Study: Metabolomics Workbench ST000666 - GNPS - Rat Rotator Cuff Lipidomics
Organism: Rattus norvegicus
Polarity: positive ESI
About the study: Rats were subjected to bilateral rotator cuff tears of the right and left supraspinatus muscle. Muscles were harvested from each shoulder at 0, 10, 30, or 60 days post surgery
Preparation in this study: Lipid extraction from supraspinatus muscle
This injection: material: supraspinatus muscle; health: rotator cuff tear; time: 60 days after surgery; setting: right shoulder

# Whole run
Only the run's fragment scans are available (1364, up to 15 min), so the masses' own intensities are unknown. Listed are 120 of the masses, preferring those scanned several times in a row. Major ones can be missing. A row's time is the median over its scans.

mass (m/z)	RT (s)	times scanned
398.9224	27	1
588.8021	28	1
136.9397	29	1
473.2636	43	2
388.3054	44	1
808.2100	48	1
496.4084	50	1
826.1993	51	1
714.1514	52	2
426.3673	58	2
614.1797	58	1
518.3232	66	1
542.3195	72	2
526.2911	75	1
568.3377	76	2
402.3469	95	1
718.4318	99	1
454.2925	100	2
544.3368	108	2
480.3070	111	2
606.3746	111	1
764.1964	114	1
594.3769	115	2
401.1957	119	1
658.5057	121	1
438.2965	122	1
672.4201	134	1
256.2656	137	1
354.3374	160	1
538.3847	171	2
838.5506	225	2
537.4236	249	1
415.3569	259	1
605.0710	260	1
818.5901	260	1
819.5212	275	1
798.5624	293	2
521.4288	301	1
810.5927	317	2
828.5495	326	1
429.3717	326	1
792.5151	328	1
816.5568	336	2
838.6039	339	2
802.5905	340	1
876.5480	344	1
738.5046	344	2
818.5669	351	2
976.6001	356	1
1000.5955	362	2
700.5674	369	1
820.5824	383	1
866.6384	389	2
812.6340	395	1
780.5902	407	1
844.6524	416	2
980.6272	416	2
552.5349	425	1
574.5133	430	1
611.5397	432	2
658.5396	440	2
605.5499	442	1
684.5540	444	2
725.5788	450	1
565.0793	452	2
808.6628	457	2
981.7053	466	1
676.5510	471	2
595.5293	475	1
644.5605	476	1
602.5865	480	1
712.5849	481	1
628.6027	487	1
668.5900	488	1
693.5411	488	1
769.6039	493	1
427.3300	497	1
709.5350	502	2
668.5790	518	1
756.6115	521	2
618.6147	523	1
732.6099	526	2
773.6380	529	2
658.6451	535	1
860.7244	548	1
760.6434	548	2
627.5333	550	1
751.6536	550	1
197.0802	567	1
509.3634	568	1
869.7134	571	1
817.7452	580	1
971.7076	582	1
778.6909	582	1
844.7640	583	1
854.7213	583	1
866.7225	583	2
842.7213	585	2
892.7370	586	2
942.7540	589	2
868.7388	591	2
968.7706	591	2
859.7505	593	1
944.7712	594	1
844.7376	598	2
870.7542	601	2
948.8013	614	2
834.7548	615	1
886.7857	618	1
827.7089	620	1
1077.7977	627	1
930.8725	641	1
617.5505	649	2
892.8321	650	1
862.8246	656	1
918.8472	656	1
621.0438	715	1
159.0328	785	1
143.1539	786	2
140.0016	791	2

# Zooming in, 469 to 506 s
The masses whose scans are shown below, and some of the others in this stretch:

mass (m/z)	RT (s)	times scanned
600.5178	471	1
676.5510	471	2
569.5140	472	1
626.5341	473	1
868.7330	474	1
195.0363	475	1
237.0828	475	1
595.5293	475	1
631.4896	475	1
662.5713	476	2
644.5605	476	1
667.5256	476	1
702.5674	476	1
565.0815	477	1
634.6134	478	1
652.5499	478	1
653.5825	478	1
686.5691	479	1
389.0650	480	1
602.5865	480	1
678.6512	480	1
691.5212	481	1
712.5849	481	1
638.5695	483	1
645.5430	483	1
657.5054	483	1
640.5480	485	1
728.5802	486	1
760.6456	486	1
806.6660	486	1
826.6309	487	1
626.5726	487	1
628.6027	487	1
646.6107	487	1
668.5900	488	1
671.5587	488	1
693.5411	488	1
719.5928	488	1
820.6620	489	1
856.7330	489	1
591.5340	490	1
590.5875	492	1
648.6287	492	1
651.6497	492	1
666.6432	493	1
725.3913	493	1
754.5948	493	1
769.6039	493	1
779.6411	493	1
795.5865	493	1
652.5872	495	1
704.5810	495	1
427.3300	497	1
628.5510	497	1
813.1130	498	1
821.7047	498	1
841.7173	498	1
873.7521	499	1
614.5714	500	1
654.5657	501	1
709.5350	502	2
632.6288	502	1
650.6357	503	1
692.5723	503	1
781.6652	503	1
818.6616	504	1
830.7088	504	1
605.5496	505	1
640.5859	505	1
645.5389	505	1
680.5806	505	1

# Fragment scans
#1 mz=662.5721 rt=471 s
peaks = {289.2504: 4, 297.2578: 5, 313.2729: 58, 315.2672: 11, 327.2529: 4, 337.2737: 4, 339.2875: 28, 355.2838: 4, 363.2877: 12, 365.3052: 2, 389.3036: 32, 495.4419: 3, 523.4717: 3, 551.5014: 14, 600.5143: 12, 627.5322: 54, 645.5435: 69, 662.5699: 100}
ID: diacylglycerol; DG 38:4; C41H72O5; [M+NH4]+.
Peaks: 662.5699 precursor; 645.5435 C41H73O5+ (NH3 lost); 627.5322 C41H71O4+ (H2O + NH3 lost); 600.5143 C39H68O4+•; 551.5014 C35H67O4+; 389.3036 C25H41O3+; 363.2877 C23H39O3+; 355.2838 C21H39O4+; 339.2875 C21H39O3+; 337.2737 C21H37O3+; 327.2529 C19H35O4+; 315.2672 C22H35O+; 313.2729 C19H37O3+; 297.2578 C22H33+

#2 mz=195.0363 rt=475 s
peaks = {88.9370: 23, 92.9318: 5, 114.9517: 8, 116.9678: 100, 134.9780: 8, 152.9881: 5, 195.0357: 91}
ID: Reads as inorganic or metal-containing ion. Confidence 0.80.

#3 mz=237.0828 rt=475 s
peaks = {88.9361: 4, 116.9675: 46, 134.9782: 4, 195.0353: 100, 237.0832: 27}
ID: Reads as inorganic or metal-containing ion. Confidence 0.93.

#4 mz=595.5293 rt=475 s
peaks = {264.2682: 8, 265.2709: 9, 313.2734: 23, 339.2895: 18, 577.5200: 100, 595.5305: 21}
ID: Tentative composition C37H71O5+.
Peaks: 595.5305 precursor; 577.5200 C37H69O4+ (H2O lost); 339.2895 C21H39O3+; 313.2734 C19H37O3+

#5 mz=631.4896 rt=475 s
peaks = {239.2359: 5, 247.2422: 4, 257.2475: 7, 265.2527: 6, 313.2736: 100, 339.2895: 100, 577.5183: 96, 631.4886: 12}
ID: Tentative composition C37H68NaO6+.
Peaks: 631.4886 precursor; 339.2895 C21H39O3+; 313.2736 C19H37O3+; 265.2527 C18H33O+; 257.2475 C16H33O2+; 239.2359 C16H31O+

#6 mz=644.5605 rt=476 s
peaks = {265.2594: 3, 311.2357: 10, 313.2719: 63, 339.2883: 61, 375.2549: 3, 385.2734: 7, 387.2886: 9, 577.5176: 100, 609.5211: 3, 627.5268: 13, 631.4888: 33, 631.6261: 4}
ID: Tentative composition C41H74NO4+.
Peaks: 577.5176 C37H69O4+ (C4H5N lost); 387.2886 C25H39O3+; 339.2883 C21H39O3+; 313.2719 C19H37O3+; 311.2357 C22H31O+

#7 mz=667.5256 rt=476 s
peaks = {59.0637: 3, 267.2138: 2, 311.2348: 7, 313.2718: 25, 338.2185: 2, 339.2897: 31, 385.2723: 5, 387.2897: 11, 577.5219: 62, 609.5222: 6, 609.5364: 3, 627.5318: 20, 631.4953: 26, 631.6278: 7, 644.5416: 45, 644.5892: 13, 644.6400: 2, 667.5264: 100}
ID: Comes out with scan 1, and together they fit one molecule, C41H72O5, as [M+NH4]+ there and [M+Na]+ here. So this ion is probably C41H72NaO5+.
Peaks: 667.5264 precursor; 577.5219 C37H69O4+ (C4H3NaO lost); 387.2897 C25H39O3+; 339.2897 C21H39O3+; 313.2718 C19H37O3+

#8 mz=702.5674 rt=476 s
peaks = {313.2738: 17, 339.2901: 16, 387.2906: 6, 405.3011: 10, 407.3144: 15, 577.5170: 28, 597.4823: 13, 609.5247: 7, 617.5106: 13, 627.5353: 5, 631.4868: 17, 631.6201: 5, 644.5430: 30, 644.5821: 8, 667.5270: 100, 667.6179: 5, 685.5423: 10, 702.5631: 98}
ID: Tentative composition C43H76NO6+. Confidence 0.54.
Peaks: 702.5631 precursor; 685.5423 C43H73O6+ (NH3 lost); 667.5270 C43H71O5+ (H2O + NH3 lost); 627.5353 C41H71O4+ (C2H5NO2 lost); 617.5106 C39H69O5+ (C4H7NO lost); 609.5247 C41H69O3+ (C2H7NO3 lost); 577.5170 C37H69O4+; 407.3144 C25H43O4+; 405.3011 C25H41O4+; 387.2906 C25H39O3+; 339.2901 C21H39O3+; 313.2738 C19H37O3+

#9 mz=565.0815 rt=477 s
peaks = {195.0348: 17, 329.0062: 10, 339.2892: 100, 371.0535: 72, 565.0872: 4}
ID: Tentative composition C16H27N2O16P2+. Some main peaks are unassigned, so the spectrum may be mixed.

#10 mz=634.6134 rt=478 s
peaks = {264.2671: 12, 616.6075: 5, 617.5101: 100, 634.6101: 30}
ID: Tentative composition C41H80NO3+. Some main peaks are unassigned, so the spectrum may be mixed.

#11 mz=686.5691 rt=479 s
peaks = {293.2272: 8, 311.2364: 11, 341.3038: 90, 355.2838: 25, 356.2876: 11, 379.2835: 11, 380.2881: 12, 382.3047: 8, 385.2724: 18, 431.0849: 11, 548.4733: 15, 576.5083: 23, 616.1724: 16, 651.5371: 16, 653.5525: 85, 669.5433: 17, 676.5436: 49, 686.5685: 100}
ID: Level 3: DG 18:0_22:6 | C43H72O5 | [M+NH4]+.
Peaks: 686.5685 precursor; 669.5433 C43H73O5+ (NH3 lost); 651.5371 C43H71O4+ (H2O + NH3 lost); 576.5083 C37H68O4+•; 385.2724 C25H37O3+; 379.2835 C23H39O4+; 355.2838 C21H39O4+; 341.3038 C21H41O3+; 311.2364 C22H31O+; 293.2272 C22H29+

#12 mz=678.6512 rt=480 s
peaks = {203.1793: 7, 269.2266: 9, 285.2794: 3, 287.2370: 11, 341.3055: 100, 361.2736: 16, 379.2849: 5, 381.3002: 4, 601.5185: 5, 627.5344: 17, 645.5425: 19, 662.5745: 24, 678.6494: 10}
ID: Formula candidates: C42H84N3O3+ 0.33. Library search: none.

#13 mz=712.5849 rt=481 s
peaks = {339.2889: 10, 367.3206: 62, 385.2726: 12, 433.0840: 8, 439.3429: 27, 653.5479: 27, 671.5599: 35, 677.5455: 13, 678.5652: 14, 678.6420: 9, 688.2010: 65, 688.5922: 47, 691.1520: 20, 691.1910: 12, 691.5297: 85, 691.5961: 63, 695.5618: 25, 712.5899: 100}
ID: Fragments are those of a diacylglycerol. Mass fits DG 20:1_22:6, C45H74O5, as [M+NH4]+. Chain lengths come from the fragments; sn-positions and double-bond positions are open.
Peaks: 712.5899 precursor; 695.5618 C45H75O5+ (NH3 lost); 677.5455 C45H73O4+ (H2O + NH3 lost); 671.5599 C43H75O5+ (C2H3N lost); 653.5479 C43H73O4+ (C2H5NO lost); 439.3429 C26H47O5+; 385.2726 C25H37O3+; 367.3206 C23H43O3+; 339.2889 C21H39O3+

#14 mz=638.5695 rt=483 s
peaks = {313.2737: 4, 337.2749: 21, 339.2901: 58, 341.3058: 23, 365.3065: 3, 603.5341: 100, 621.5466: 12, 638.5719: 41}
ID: [M+NH4]+ of DG 36:2, C39H72O5 (rule-based lipid annotation). Sum composition; the individual chains are not resolved.
Peaks: 638.5719 precursor; 621.5466 C39H73O5+ (NH3 lost); 603.5341 C39H71O4+ (H2O + NH3 lost); 341.3058 C21H41O3+; 339.2901 C21H39O3+; 337.2749 C21H37O3+

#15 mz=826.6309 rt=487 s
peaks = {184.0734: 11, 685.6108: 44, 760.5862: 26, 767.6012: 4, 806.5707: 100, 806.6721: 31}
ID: Tentative composition C47H89NO8P+.

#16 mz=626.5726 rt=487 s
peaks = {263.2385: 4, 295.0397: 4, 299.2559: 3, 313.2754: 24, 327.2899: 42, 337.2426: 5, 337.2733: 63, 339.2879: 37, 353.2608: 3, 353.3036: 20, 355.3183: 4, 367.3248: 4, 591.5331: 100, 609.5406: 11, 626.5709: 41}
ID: Composition C38H76NO5+; not identified further. Confidence 1.00. Likely class: Glycerolipids.
Peaks: 626.5709 precursor; 591.5331 C38H71O4+ (H2O + NH3 lost); 353.3036 C22H41O3+; 339.2879 C21H39O3+; 337.2733 C21H37O3+; 327.2899 C20H39O3+

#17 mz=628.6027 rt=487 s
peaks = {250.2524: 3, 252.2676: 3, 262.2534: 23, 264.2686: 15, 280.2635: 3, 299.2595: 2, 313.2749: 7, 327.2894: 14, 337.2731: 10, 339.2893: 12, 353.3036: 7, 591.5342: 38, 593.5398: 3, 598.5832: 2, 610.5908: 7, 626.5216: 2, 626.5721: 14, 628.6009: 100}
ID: Formula only (level 4): ion C42H78NO2+; adduct uncertain.
Peaks: 628.6009 precursor; 610.5908 C42H76NO+ (H2O lost); 313.2749 C22H35N+•; 280.2635 C18H34NO+; 264.2686 C18H34N+; 262.2534 C18H32N+; 252.2676 C17H34N+; 250.2524 C17H32N+

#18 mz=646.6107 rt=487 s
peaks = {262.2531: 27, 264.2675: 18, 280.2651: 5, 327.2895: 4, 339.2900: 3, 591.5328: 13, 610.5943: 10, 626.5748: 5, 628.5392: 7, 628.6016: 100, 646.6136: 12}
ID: C42H80NO3+; most likely C42H79NO3 as [M+H]+. No structure assigned. Confidence 0.97. Likely class: Sphingolipids.
Peaks: 646.6136 precursor; 628.6016 C42H78NO2+ (H2O lost); 610.5943 C42H76NO+ (2 H2O lost); 327.2895 C20H39O3+; 264.2675 C18H34N+; 262.2531 C18H32N+

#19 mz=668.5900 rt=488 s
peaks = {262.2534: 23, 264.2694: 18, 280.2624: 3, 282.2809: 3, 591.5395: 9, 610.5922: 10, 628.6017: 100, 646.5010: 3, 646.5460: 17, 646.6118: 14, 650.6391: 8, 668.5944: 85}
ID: Comes out with scan 18, and together they fit one molecule, C42H79NO3, as [M+H]+ there and [M+Na]+ here. That would make the ion C42H79NNaO3+.
Peaks: 668.5944 precursor; 264.2694 C18H34N+; 262.2534 C18H32N+

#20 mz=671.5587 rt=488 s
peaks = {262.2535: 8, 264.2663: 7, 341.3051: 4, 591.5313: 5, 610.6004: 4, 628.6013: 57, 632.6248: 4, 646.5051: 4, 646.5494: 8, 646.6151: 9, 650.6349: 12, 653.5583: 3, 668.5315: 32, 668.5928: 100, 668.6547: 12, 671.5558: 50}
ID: Reads as inorganic or metal-containing ion. Confidence 0.80.

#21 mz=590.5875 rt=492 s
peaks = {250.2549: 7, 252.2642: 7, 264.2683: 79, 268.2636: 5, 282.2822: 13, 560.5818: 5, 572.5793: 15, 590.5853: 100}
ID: Composition C39H76NO2+; not identified further. Confidence 0.99. Likely class: Sphingolipids.
Peaks: 590.5853 precursor; 572.5793 C39H74NO+ (H2O lost); 268.2636 C17H34NO+; 264.2683 C18H34N+

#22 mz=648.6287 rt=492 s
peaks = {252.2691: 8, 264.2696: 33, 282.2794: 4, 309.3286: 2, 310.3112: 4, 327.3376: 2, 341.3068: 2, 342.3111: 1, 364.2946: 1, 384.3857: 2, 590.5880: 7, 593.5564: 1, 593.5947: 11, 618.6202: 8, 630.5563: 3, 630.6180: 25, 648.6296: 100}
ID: Fragments are those of a ceramide. Mass fits Cer 18:1;O2/24:1, C42H81NO3, as [M+H]+. Double-bond positions are not determined.
Peaks: 648.6296 precursor; 630.6180 C42H80NO2+ (H2O lost); 618.6202 C41H80NO2+ (CH2O lost); 590.5880 C39H76NO2+ (C3H6O lost); 384.3857 C24H50NO2+; 310.3112 C20H40NO+; 282.2794 C18H36NO+; 264.2696 C18H34N+; 252.2691 C17H34N+

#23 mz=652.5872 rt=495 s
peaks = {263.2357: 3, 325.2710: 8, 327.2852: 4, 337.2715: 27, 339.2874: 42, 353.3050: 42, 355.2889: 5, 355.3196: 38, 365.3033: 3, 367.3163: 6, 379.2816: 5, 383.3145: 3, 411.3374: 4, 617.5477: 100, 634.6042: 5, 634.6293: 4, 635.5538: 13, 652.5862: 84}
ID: Lipid: DG 37:2 (C40H74O5, [M+NH4]+).
Peaks: 652.5862 precursor; 617.5477 C40H73O4+ (H2O + NH3 lost); 355.3196 C22H43O3+; 353.3050 C22H41O3+; 339.2874 C21H39O3+; 337.2715 C21H37O3+

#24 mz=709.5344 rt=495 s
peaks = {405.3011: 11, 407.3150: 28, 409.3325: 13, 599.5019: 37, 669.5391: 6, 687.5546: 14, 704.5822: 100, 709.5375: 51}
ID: Tentative composition C43H74NaO6+. This ion alone may not settle the call.

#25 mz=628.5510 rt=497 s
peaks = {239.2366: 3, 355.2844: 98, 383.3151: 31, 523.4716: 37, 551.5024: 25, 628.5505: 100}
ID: Composition C37H74NO6+; not identified further. Confidence 1.00. Likely class: Glycerolipids.
Peaks: 628.5505 precursor; 551.5024 C35H67O4+ (C2H7NO2 lost); 523.4716 C33H63O4+; 383.3151 C23H43O4+; 355.2844 C21H39O4+

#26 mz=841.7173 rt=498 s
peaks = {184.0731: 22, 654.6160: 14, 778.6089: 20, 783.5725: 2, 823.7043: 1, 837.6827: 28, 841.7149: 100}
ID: Fragments are those of a sphingomyelin. Mass fits SM 44:2;O2, C49H97N2O6P, as [M+H]+.
Peaks: 841.7149 precursor; 823.7043 C49H96N2O5P+ (H2O lost); 184.0731 C5H15NO4P+

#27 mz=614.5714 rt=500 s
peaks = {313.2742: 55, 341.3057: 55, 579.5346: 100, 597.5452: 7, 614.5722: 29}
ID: DG 16:0_18:0, C37H72O5, [M+NH4]+; diacylglycerol by its class-specific fragments.
Peaks: 614.5722 precursor; 597.5452 C37H73O5+ (NH3 lost); 579.5346 C37H71O4+ (H2O + NH3 lost); 341.3057 C21H41O3+; 313.2742 C19H37O3+

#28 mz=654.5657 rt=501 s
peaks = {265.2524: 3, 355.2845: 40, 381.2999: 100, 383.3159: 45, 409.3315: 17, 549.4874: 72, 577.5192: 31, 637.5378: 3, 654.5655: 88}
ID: Level 3: TG 36:1 | C39H72O6 | [M+NH4]+.
Peaks: 654.5655 precursor; 577.5192 C37H69O4+ (C2H7NO2 lost); 549.4874 C35H65O4+; 409.3315 C25H45O4+; 383.3159 C23H43O4+; 381.2999 C23H41O4+; 355.2845 C21H39O4+

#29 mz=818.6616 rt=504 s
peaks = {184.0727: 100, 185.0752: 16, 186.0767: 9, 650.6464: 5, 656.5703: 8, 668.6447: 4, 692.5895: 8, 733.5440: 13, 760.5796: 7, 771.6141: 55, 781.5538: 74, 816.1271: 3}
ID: phosphatidylcholine; PC 38:0; C46H92NO8P; [M+H]+.
Peaks: 760.5796 C42H83NO8P+ (C4H10 lost); 656.5703 C39H79NO4P+; 650.6464 C42H84NO3+; 184.0727 C5H15NO4P+

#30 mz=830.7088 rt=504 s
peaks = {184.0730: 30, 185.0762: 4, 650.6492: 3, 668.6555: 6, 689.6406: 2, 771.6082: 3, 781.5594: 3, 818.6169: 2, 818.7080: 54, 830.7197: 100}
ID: C47H97N3O6P+; most likely C47H93N2O6P as [M+NH4]+. No structure assigned. Confidence 0.73.
Peaks: 830.7197 precursor; 184.0730 C5H15NO4P+

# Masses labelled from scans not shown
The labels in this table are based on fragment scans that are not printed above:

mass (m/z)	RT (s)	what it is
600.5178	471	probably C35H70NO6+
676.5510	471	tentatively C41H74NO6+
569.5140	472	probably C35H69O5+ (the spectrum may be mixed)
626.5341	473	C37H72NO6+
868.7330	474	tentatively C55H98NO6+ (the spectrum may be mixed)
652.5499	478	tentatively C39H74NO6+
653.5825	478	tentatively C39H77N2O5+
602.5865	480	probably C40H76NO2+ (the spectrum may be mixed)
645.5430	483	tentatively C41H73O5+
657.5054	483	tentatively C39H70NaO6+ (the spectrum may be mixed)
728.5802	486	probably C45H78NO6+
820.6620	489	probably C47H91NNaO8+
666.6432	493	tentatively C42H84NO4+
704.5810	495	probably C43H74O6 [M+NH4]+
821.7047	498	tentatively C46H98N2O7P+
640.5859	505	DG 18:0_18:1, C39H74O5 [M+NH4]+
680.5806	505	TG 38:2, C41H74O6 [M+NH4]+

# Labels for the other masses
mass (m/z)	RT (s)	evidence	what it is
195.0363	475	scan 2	probably an inorganic or metal-containing ion
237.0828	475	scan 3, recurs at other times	probably an inorganic or metal-containing ion (perhaps background, or a peak's tail)
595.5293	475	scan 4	tentatively C37H71O5+
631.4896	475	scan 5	tentatively C37H68NaO6+
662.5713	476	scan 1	DG 38:4, C41H72O5 [M+NH4]+
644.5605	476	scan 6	tentatively C41H74NO4+
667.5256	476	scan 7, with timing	probably [M+Na]+ of the molecule that gives 662.5713 (DG 38:4)
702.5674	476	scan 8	tentatively C43H76NO6+
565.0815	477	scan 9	tentatively C16H27N2O16P2+ (the spectrum may be mixed)
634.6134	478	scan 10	tentatively C41H80NO3+ (the spectrum may be mixed)
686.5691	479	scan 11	DG 18:0_22:6, C43H72O5 [M+NH4]+
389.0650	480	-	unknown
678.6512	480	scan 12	unknown
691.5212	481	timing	probably [M+Na]+ of the molecule that gives 686.5691 (DG 18:0_22:6)
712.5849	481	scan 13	DG 20:1_22:6, C45H74O5 [M+NH4]+
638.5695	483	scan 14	DG 36:2, C39H72O5 [M+NH4]+
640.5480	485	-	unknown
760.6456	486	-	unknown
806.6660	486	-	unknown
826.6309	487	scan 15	tentatively C47H89NO8P+
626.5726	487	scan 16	C38H76NO5+
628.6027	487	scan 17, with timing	probably [M+H-H2O]+ of the molecule that gives 646.6107 (C42H79NO3)
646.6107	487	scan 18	probably C42H79NO3 [M+H]+
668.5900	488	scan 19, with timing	probably [M+Na]+ of the molecule that gives 646.6107 (C42H79NO3)
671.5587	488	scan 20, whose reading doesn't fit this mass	unknown
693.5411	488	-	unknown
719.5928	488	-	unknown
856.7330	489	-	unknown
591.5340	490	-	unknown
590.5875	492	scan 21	C39H76NO2+
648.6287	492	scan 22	Cer 18:1;O2/24:1, C42H81NO3 [M+H]+
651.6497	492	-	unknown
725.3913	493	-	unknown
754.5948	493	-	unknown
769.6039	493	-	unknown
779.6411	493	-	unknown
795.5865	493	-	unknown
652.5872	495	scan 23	DG 37:2, C40H74O5 [M+NH4]+
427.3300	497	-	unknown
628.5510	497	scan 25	C37H74NO6+
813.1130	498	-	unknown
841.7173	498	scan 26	SM 44:2;O2, C49H97N2O6P [M+H]+
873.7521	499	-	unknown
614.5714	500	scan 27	DG 16:0_18:0, C37H72O5 [M+NH4]+
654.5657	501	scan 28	TG 36:1, C39H72O6 [M+NH4]+
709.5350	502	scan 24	tentatively C43H74NaO6+
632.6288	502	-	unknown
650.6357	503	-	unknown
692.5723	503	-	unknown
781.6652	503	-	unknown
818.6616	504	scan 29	PC 38:0, C46H92NO8P [M+H]+
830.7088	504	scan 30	probably C47H93N2O6P [M+NH4]+
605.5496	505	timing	probably [M+H-H2O]+ of the molecule that gives 640.5859 (DG 18:0_18:1)
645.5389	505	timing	probably [M+Na]+ of the molecule that gives 640.5859 (DG 18:0_18:1)

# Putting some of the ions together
- At 476 s, 2 masses probably come from one molecule, DG 38:4 (C41H72O5): 662.5713 [M+NH4]+ and 667.5256 [M+Na]+.
- At 479 s, 2 masses probably come from one molecule, DG 18:0_22:6 (C43H72O5): 686.5691 [M+NH4]+ and 691.5212 [M+Na]+.
- At 487 s, 3 masses probably come from one molecule, C42H79NO3: 646.6107 [M+H]+, 668.5900 [M+Na]+ and 628.6027 [M+H-H2O]+.
- At 505 s, 3 masses probably come from one molecule, DG 18:0_18:1 (C39H74O5): 640.5859 [M+NH4]+, 645.5389 [M+Na]+ and 605.5496 [M+H-H2O]+.